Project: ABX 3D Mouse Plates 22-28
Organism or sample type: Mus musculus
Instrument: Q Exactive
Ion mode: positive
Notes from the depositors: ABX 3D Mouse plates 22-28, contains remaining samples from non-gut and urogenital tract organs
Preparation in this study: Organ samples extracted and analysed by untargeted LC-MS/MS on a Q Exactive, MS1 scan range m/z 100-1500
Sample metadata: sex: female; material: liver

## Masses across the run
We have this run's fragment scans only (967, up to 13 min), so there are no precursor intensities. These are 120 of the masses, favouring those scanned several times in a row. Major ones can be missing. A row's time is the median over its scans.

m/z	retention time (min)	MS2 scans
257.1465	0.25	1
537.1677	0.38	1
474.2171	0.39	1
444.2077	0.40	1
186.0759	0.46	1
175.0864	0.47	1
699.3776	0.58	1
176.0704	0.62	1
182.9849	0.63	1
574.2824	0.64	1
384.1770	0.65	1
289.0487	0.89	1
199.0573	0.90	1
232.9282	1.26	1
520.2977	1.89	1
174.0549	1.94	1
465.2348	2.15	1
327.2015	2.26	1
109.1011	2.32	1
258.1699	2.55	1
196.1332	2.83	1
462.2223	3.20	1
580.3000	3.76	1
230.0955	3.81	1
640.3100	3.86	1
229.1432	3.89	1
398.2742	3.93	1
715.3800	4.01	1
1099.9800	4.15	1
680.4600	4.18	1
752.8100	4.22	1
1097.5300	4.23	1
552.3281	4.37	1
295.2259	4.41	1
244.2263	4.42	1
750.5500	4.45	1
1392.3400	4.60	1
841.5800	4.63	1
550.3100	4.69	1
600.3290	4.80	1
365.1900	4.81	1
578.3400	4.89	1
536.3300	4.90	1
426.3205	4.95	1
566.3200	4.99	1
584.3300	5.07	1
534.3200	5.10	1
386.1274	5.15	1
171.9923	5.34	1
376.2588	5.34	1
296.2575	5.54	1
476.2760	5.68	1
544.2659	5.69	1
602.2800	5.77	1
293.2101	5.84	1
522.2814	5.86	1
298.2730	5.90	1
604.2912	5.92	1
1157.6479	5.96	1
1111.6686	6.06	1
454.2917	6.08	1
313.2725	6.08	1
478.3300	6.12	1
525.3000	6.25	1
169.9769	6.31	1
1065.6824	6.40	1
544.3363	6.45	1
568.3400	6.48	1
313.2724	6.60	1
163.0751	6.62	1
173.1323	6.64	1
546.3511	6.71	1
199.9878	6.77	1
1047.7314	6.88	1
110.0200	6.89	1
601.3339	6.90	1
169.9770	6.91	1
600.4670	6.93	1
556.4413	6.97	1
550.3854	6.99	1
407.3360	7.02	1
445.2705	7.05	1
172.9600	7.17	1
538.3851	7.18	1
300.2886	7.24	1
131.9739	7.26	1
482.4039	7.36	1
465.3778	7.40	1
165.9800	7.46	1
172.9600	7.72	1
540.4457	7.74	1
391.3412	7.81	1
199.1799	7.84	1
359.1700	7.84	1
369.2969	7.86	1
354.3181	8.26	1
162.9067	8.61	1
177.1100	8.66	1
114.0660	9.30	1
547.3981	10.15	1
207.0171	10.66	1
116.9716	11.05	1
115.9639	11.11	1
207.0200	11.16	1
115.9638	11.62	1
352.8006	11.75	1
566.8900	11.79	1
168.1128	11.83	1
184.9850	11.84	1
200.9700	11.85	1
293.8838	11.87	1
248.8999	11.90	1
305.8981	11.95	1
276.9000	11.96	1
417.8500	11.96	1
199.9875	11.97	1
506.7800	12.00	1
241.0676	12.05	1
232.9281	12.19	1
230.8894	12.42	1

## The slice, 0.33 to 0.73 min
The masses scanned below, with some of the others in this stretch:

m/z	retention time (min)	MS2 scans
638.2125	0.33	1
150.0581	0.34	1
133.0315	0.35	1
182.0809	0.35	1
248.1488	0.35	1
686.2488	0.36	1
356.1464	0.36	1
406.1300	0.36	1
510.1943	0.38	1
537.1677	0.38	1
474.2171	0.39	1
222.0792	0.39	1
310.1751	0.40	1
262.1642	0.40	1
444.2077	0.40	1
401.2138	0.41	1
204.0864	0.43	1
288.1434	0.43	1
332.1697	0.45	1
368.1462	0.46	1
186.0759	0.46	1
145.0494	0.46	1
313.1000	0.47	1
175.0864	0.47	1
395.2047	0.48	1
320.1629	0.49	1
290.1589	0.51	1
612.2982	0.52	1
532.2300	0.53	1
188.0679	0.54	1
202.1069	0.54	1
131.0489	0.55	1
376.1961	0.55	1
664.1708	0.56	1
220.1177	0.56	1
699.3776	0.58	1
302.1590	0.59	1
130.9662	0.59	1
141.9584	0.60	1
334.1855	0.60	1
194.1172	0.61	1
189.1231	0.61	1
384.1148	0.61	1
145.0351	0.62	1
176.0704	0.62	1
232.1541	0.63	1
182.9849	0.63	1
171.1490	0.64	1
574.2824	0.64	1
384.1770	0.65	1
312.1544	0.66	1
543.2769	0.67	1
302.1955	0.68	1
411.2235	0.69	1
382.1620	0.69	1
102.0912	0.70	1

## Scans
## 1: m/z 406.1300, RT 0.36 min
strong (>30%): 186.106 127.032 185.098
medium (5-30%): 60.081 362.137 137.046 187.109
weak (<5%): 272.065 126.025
By mass alone: 137.046 C5H5N4O+, 60.081 C3H10N+. No confident formula. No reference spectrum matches.

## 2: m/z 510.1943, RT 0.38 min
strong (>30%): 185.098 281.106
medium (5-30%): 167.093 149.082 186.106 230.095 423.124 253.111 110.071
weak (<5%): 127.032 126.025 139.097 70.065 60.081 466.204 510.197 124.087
By mass alone: 167.093 C7H11N4O+, 149.082 C7H9N4+, 110.071 C5H8N3+. No confident formula. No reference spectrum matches.

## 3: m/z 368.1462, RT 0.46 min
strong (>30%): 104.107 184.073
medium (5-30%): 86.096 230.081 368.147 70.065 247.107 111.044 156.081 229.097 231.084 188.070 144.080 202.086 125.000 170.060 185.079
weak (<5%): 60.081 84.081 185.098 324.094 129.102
A weak lead: LPC 6:1;O2, C14H28NO9P, [M+H-H2O]+. Estimated probability 0.53.
Peaks:
m/z 368.147 precursor
m/z 230.081 C13H12NO3+
m/z 202.086 C12H12NO2+
m/z 188.070 C11H10NO2+
m/z 184.073 C5H15NO4P+
m/z 170.060 C11H8NO+
m/z 156.081 C11H10N+
m/z 144.080 C10H10N+
m/z 125.000 C2H6O4P+
m/z 111.044 C6H7O2+
m/z 104.107 C5H14NO+
m/z 86.096 C5H12N+
m/z 84.081 C5H10N+
m/z 70.065 C4H8N+
m/z 60.081 C3H10N+

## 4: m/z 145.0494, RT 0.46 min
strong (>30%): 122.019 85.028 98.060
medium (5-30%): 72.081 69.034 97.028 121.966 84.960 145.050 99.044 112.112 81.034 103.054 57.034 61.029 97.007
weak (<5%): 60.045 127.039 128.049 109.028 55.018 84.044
Composition C6H9O4+; not identified further. Much of the strong signal is not assigned to this ion.

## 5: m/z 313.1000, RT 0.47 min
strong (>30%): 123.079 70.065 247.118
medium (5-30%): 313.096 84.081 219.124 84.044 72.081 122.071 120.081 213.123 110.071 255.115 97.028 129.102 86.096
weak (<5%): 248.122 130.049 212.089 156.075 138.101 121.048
By mass alone: 129.102 C6H13N2O+, 122.071 C6H8N3+, 120.081 C8H10N+, 110.071 C5H8N3+, 97.028 C5H5O2+, 86.096 C5H12N+, 84.081 C5H10N+, 84.044 C4H6NO+, 72.081 C4H10N+, 70.065 C4H8N+. No confident formula. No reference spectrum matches.

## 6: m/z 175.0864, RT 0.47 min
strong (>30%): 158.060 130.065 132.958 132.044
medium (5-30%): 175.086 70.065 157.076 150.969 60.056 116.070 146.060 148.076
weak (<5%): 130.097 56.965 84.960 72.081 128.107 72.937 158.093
Likely formula C10H10N2O ([M+H]+, ion C10H11N2O+). Estimated probability 0.80.
Peaks:
m/z 175.086 precursor
m/z 158.060 C10H8NO+ loss of NH3
m/z 157.076 C10H9N2+ loss of H2O
m/z 148.076 C9H10NO+ loss of HCN
m/z 146.060 C9H8NO+ loss of CH3N
m/z 132.044 C8H6NO+ loss of C2H5N
m/z 130.065 C9H8N+ loss of CH3NO
m/z 70.065 C4H8N+

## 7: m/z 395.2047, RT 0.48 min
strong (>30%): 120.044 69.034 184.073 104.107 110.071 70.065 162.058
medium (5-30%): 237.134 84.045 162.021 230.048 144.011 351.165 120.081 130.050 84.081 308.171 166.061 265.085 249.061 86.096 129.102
By mass alone: 130.050 C5H8NO3+, 129.102 C6H13N2O+, 120.081 C8H10N+, 110.071 C5H8N3+, 104.107 C5H14NO+, 86.096 C5H12N+, 84.081 C5H10N+, 84.045 C4H6NO+, 70.065 C4H8N+, 69.034 C4H5O+. No confident formula. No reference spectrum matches.

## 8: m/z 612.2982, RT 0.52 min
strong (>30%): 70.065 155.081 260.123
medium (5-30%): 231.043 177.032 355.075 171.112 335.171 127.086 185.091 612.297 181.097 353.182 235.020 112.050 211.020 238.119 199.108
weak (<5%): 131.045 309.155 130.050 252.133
Likely formula C26H41N7O10 ([M+H]+, ion C26H42N7O10+). Estimated probability 0.75.
Peaks:
m/z 612.297 precursor
m/z 355.075 C12H13N5O8+•
m/z 353.182 C16H25N4O5+
m/z 335.171 C16H23N4O4+
m/z 260.123 C10H18N3O5+
m/z 238.119 C11H16N3O3+
m/z 199.108 C9H15N2O3+
m/z 185.091 C8H13N2O3+
m/z 181.097 C9H13N2O2+
m/z 171.112 C8H15N2O2+
m/z 155.081 C7H11N2O2+
m/z 131.045 C4H7N2O3+
m/z 130.050 C5H8NO3+
m/z 127.086 C6H11N2O+
m/z 112.050 C4H6N3O+
m/z 70.065 C4H8N+

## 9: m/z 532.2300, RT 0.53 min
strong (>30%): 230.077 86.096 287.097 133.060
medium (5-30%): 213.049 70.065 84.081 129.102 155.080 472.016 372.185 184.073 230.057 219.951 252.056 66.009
By mass alone: 129.102 C6H13N2O+, 86.096 C5H12N+, 84.081 C5H10N+, 70.065 C4H8N+. No confident formula. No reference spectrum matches.

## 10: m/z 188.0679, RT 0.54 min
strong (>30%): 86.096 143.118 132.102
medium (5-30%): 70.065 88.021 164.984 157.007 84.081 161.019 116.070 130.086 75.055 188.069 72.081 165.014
Composition C9H11NNaO2+; not identified further. This ion alone may not settle the call. Much of the strong signal is not assigned to this ion.

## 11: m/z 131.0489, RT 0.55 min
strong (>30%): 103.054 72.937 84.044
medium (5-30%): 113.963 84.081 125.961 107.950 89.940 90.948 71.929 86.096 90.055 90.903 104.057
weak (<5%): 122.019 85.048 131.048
Mass differences fit CO to 103.054. By mass alone: 103.054 C8H7+, 84.081 C5H10N+. No confident formula. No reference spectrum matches.

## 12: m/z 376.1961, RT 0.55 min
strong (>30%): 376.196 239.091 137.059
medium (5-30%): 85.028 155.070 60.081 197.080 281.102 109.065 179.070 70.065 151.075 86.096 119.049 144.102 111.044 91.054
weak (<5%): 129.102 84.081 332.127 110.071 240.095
Composition C17H30NO8+; not identified further. Estimated probability 0.97.
Peaks:
m/z 376.196 precursor
m/z 281.102 C14H17O6+
m/z 197.080 C10H13O4+
m/z 179.070 C10H11O3+
m/z 155.070 C8H11O3+
m/z 151.075 C9H11O2+
m/z 144.102 C7H14NO2+
m/z 137.059 C8H9O2+
m/z 119.049 C8H7O+
m/z 111.044 C6H7O2+
m/z 109.065 C7H9O+
m/z 91.054 C7H7+
m/z 86.096 C5H12N+
m/z 85.028 C4H5O2+
m/z 84.081 C5H10N+
m/z 70.065 C4H8N+
m/z 60.081 C3H10N+

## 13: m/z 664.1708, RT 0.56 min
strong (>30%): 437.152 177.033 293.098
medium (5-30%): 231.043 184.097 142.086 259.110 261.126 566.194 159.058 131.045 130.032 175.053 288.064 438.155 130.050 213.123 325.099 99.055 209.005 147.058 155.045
Mass differences fit H3PO4 to 566.194. By mass alone: 155.045 C6H7N2O3+, 142.086 C7H12NO2+, 130.050 C5H8NO3+, 99.055 C4H7N2O+. No confident formula. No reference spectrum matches.

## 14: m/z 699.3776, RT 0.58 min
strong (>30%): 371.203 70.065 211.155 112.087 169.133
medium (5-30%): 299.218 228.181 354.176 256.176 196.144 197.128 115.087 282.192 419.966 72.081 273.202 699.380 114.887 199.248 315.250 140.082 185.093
By mass alone: 169.133 C9H17N2O+, 115.087 C5H11N2O+, 112.087 C5H10N3+, 72.081 C4H10N+, 70.065 C4H8N+. No confident formula. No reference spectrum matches.

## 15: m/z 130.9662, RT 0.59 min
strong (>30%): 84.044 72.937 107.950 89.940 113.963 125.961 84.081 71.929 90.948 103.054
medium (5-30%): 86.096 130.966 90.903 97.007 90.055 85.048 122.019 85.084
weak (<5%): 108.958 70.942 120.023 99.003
Likely inorganic or metal-containing ion. Estimated probability 0.80.

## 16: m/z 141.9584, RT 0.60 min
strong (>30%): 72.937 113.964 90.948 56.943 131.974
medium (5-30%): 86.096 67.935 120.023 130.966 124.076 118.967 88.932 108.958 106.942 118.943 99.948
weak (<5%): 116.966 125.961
Likely inorganic or metal-containing ion. Estimated probability 0.80.

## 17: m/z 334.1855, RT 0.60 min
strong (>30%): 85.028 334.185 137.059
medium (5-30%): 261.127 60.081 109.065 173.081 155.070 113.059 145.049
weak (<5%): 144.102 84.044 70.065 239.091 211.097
A weak lead: CAR 8:1;O3, C15H27NO7, [M+H]+. Estimated probability 0.64.
Peaks:
m/z 334.185 precursor
m/z 173.081 C8H13O4+
m/z 155.070 C8H11O3+
m/z 145.049 C6H9O4+
m/z 144.102 C7H14NO2+
m/z 137.059 C8H9O2+
m/z 113.059 C6H9O2+
m/z 109.065 C7H9O+
m/z 85.028 C4H5O2+
m/z 84.044 C4H6NO+
m/z 70.065 C4H8N+
m/z 60.081 C3H10N+

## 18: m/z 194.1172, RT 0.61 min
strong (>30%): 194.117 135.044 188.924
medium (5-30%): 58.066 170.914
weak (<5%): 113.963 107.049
Tentatively (4-carboxyphenyl)methyl-trimethylazanium, C[N+](C)(C)Cc1ccc(C(=O)O)cc1 or a related isomer (C11H16NO2, [M]+). Estimated probability 0.52.
Peaks:
m/z 194.117 precursor
m/z 135.044 C8H7O2+ loss of C3H9N
m/z 107.049 C7H7O+ loss of C4H9NO
m/z 58.066 C3H8N+
Chance of each structure for C11H16NO2 [M]+:
(4-carboxyphenyl)methyl-trimethylazanium, C[N+](C)(C)Cc1ccc(C(=O)O)cc1, p=0.39
(3-carboxyphenyl)methyl-trimethylazanium, C[N+](C)(C)Cc1cccc(C(=O)O)c1, p=0.03
something else, p=0.58

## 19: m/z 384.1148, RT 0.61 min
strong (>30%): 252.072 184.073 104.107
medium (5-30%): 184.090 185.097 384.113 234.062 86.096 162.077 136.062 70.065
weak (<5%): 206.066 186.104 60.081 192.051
Mass differences fit C5H8O4 to 252.072. By mass alone: 136.062 C5H6N5+, 104.107 C5H14NO+, 86.096 C5H12N+, 70.065 C4H8N+. No confident formula. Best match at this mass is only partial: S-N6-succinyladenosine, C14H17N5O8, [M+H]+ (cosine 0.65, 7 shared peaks).

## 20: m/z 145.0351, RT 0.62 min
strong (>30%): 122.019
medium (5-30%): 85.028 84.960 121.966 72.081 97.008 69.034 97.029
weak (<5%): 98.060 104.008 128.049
By mass alone: 85.028 C4H5O2+. No confident formula. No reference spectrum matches.

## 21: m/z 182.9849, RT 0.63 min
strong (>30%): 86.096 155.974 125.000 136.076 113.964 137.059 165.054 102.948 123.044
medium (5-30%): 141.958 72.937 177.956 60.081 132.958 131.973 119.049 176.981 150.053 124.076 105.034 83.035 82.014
Likely inorganic or metal-containing ion. Estimated probability 0.80.

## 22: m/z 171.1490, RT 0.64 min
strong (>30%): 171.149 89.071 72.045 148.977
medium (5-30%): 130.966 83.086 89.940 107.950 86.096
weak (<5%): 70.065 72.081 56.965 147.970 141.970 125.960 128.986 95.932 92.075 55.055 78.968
[M+H]+ of C9H18N2O; best candidate, uncertain: 3-Cyclohexyl-1,1-dimethylurea, CN(C)C(=O)NC1CCCCC1. Estimated probability 0.58.
Peaks:
m/z 171.149 precursor
m/z 89.071 C3H9N2O+ loss of C6H10
m/z 86.096 C5H12N+ loss of C4H7NO
m/z 83.086 C6H11+ loss of C3H8N2O
m/z 72.081 C4H10N+ loss of C5H9NO
m/z 72.045 C3H6NO+ loss of C6H13N
m/z 70.065 C4H8N+
Chance of each structure for C9H18N2O [M+H]+:
3-Cyclohexyl-1,1-dimethylurea, CN(C)C(=O)NC1CCCCC1, p=0.58
something else, p=0.42

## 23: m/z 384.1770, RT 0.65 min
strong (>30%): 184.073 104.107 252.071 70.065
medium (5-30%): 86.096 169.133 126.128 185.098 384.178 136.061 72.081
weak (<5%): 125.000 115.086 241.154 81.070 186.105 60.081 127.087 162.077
A weak lead: LPC 7:1;O, C15H30NO8P, [M+H]+. This scan alone may not settle the call. Estimated probability 0.61.
Peaks:
m/z 384.178 precursor
m/z 184.073 C5H15NO4P+
m/z 126.128 C8H16N+
m/z 125.000 C2H6O4P+
m/z 104.107 C5H14NO+
m/z 86.096 C5H12N+
m/z 72.081 C4H10N+
m/z 70.065 C4H8N+

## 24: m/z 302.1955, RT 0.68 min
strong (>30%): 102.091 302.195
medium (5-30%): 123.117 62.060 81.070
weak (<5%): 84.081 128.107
[M+H]+ of C15H27NO5; best candidate, uncertain: CC1(C)CC(OC(=O)CCC(=O)O)CC(C)(C)N1CCO. Estimated probability 0.66.
Peaks:
m/z 302.195 precursor
m/z 123.117 C9H15+
m/z 102.091 C5H12NO+
m/z 81.070 C6H9+
m/z 62.060 C2H8NO+
Chance of each structure for C15H27NO5 [M+H]+:
CC1(C)CC(OC(=O)CCC(=O)O)CC(C)(C)N1CCO, p=0.66
CC1(C)CC(O)CC(C)(C)N1CCOC(=O)CCC(=O)O, p=0.05
CCON1C(C)(C)CC(OC(=O)CCC(=O)O)CC1(C)C, p=0.04
CC(O)N1C(C)(C)CC(OC(=O)CCC(=O)O)CC1(C)C, p=0.03
something else, p=0.22

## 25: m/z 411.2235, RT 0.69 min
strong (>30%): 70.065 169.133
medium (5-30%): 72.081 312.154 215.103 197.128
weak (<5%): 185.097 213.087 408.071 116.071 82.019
Best ion formula, uncertain: C19H31N4O6+. Estimated probability 0.89.
Peaks:
m/z 312.154 C14H22N3O5+ loss of C5H9NO
m/z 215.103 C9H15N2O4+
m/z 213.087 C9H13N2O4+
m/z 197.128 C10H17N2O2+
m/z 169.133 C9H17N2O+
m/z 116.071 C5H10NO2+
m/z 72.081 C4H10N+
m/z 70.065 C4H8N+

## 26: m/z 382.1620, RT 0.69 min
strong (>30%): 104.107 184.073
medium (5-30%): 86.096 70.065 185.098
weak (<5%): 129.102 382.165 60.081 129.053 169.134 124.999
By mass alone: 104.107 C5H14NO+, 86.096 C5H12N+, 70.065 C4H8N+. No confident formula. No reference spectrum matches.

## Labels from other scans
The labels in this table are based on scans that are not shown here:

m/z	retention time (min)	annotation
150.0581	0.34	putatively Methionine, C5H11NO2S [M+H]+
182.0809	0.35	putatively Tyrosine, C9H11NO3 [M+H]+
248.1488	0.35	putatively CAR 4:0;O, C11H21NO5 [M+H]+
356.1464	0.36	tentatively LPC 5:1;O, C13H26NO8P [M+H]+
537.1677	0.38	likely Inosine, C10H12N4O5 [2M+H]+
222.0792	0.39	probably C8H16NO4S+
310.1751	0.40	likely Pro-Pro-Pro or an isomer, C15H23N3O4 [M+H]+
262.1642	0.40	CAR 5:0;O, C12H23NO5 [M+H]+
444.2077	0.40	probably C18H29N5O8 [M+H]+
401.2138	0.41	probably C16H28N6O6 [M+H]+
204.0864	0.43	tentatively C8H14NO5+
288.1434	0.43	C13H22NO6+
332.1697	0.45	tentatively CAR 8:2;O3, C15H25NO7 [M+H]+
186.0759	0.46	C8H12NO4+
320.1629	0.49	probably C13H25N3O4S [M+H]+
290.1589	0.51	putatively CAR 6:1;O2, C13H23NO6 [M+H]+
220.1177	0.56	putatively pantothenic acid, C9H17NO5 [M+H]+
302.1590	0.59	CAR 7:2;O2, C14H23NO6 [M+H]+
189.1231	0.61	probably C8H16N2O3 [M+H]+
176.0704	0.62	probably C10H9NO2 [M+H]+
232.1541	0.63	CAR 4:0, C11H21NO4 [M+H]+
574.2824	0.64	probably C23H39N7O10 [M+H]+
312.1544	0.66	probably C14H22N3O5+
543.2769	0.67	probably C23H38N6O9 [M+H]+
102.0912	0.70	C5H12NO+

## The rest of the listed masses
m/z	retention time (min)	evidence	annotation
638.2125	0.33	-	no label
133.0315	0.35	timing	probably [M+H-NH3]+ of the molecule that gives 150.0581 (putatively Methionine)
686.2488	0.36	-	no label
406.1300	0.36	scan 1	no label
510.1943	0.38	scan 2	no label
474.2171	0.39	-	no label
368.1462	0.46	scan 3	tentatively LPC 6:1;O2, C14H28NO9P [M+H-H2O]+
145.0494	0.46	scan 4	probably C6H9O4+ (the spectrum may be mixed)
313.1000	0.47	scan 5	no label
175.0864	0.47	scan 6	probably C10H10N2O [M+H]+
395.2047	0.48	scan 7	no label
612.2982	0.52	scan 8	probably C26H41N7O10 [M+H]+
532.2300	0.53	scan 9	no label
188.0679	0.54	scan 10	probably C9H11NNaO2+ (the spectrum may be mixed)
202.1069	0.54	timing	probably [M+H-H2O]+ of the molecule that gives 220.1177 (putatively pantothenic acid)
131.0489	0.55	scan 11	no label
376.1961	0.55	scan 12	C17H30NO8+
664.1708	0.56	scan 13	no label
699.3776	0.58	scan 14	no label
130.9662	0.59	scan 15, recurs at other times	probably an inorganic or metal-containing ion (perhaps background, or a peak's tail)
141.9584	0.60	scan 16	probably an inorganic or metal-containing ion
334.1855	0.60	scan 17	tentatively CAR 8:1;O3, C15H27NO7 [M+H]+
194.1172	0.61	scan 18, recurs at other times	tentatively (4-carboxyphenyl)methyl-trimethylazanium or an isomer, C11H16NO2 [M]+, usually a lab contaminant (perhaps background, or a peak's tail)
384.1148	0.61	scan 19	no label
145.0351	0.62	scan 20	no label
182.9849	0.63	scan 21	probably an inorganic or metal-containing ion
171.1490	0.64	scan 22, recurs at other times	tentatively 3-Cyclohexyl-1,1-dimethylurea, C9H18N2O [M+H]+ (perhaps background, or a peak's tail)
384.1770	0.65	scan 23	tentatively LPC 7:1;O, C15H30NO8P [M+H]+
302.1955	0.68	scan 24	tentatively CC1(C)CC(OC(=O)CCC(=O)O)CC(C)(C)N1CCO, C15H27NO5 [M+H]+, usually a lab contaminant
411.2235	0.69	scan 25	tentatively C19H31N4O6+
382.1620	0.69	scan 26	no label

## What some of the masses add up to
- At 0.34 min, 2 masses probably come from one molecule, putatively Methionine (C5H11NO2S): 150.0581 [M+H]+ and 133.0315 [M+H-NH3]+.
- At 0.56 min, 2 masses probably come from one molecule, putatively pantothenic acid (C9H17NO5): 220.1177 [M+H]+ and 202.1069 [M+H-H2O]+.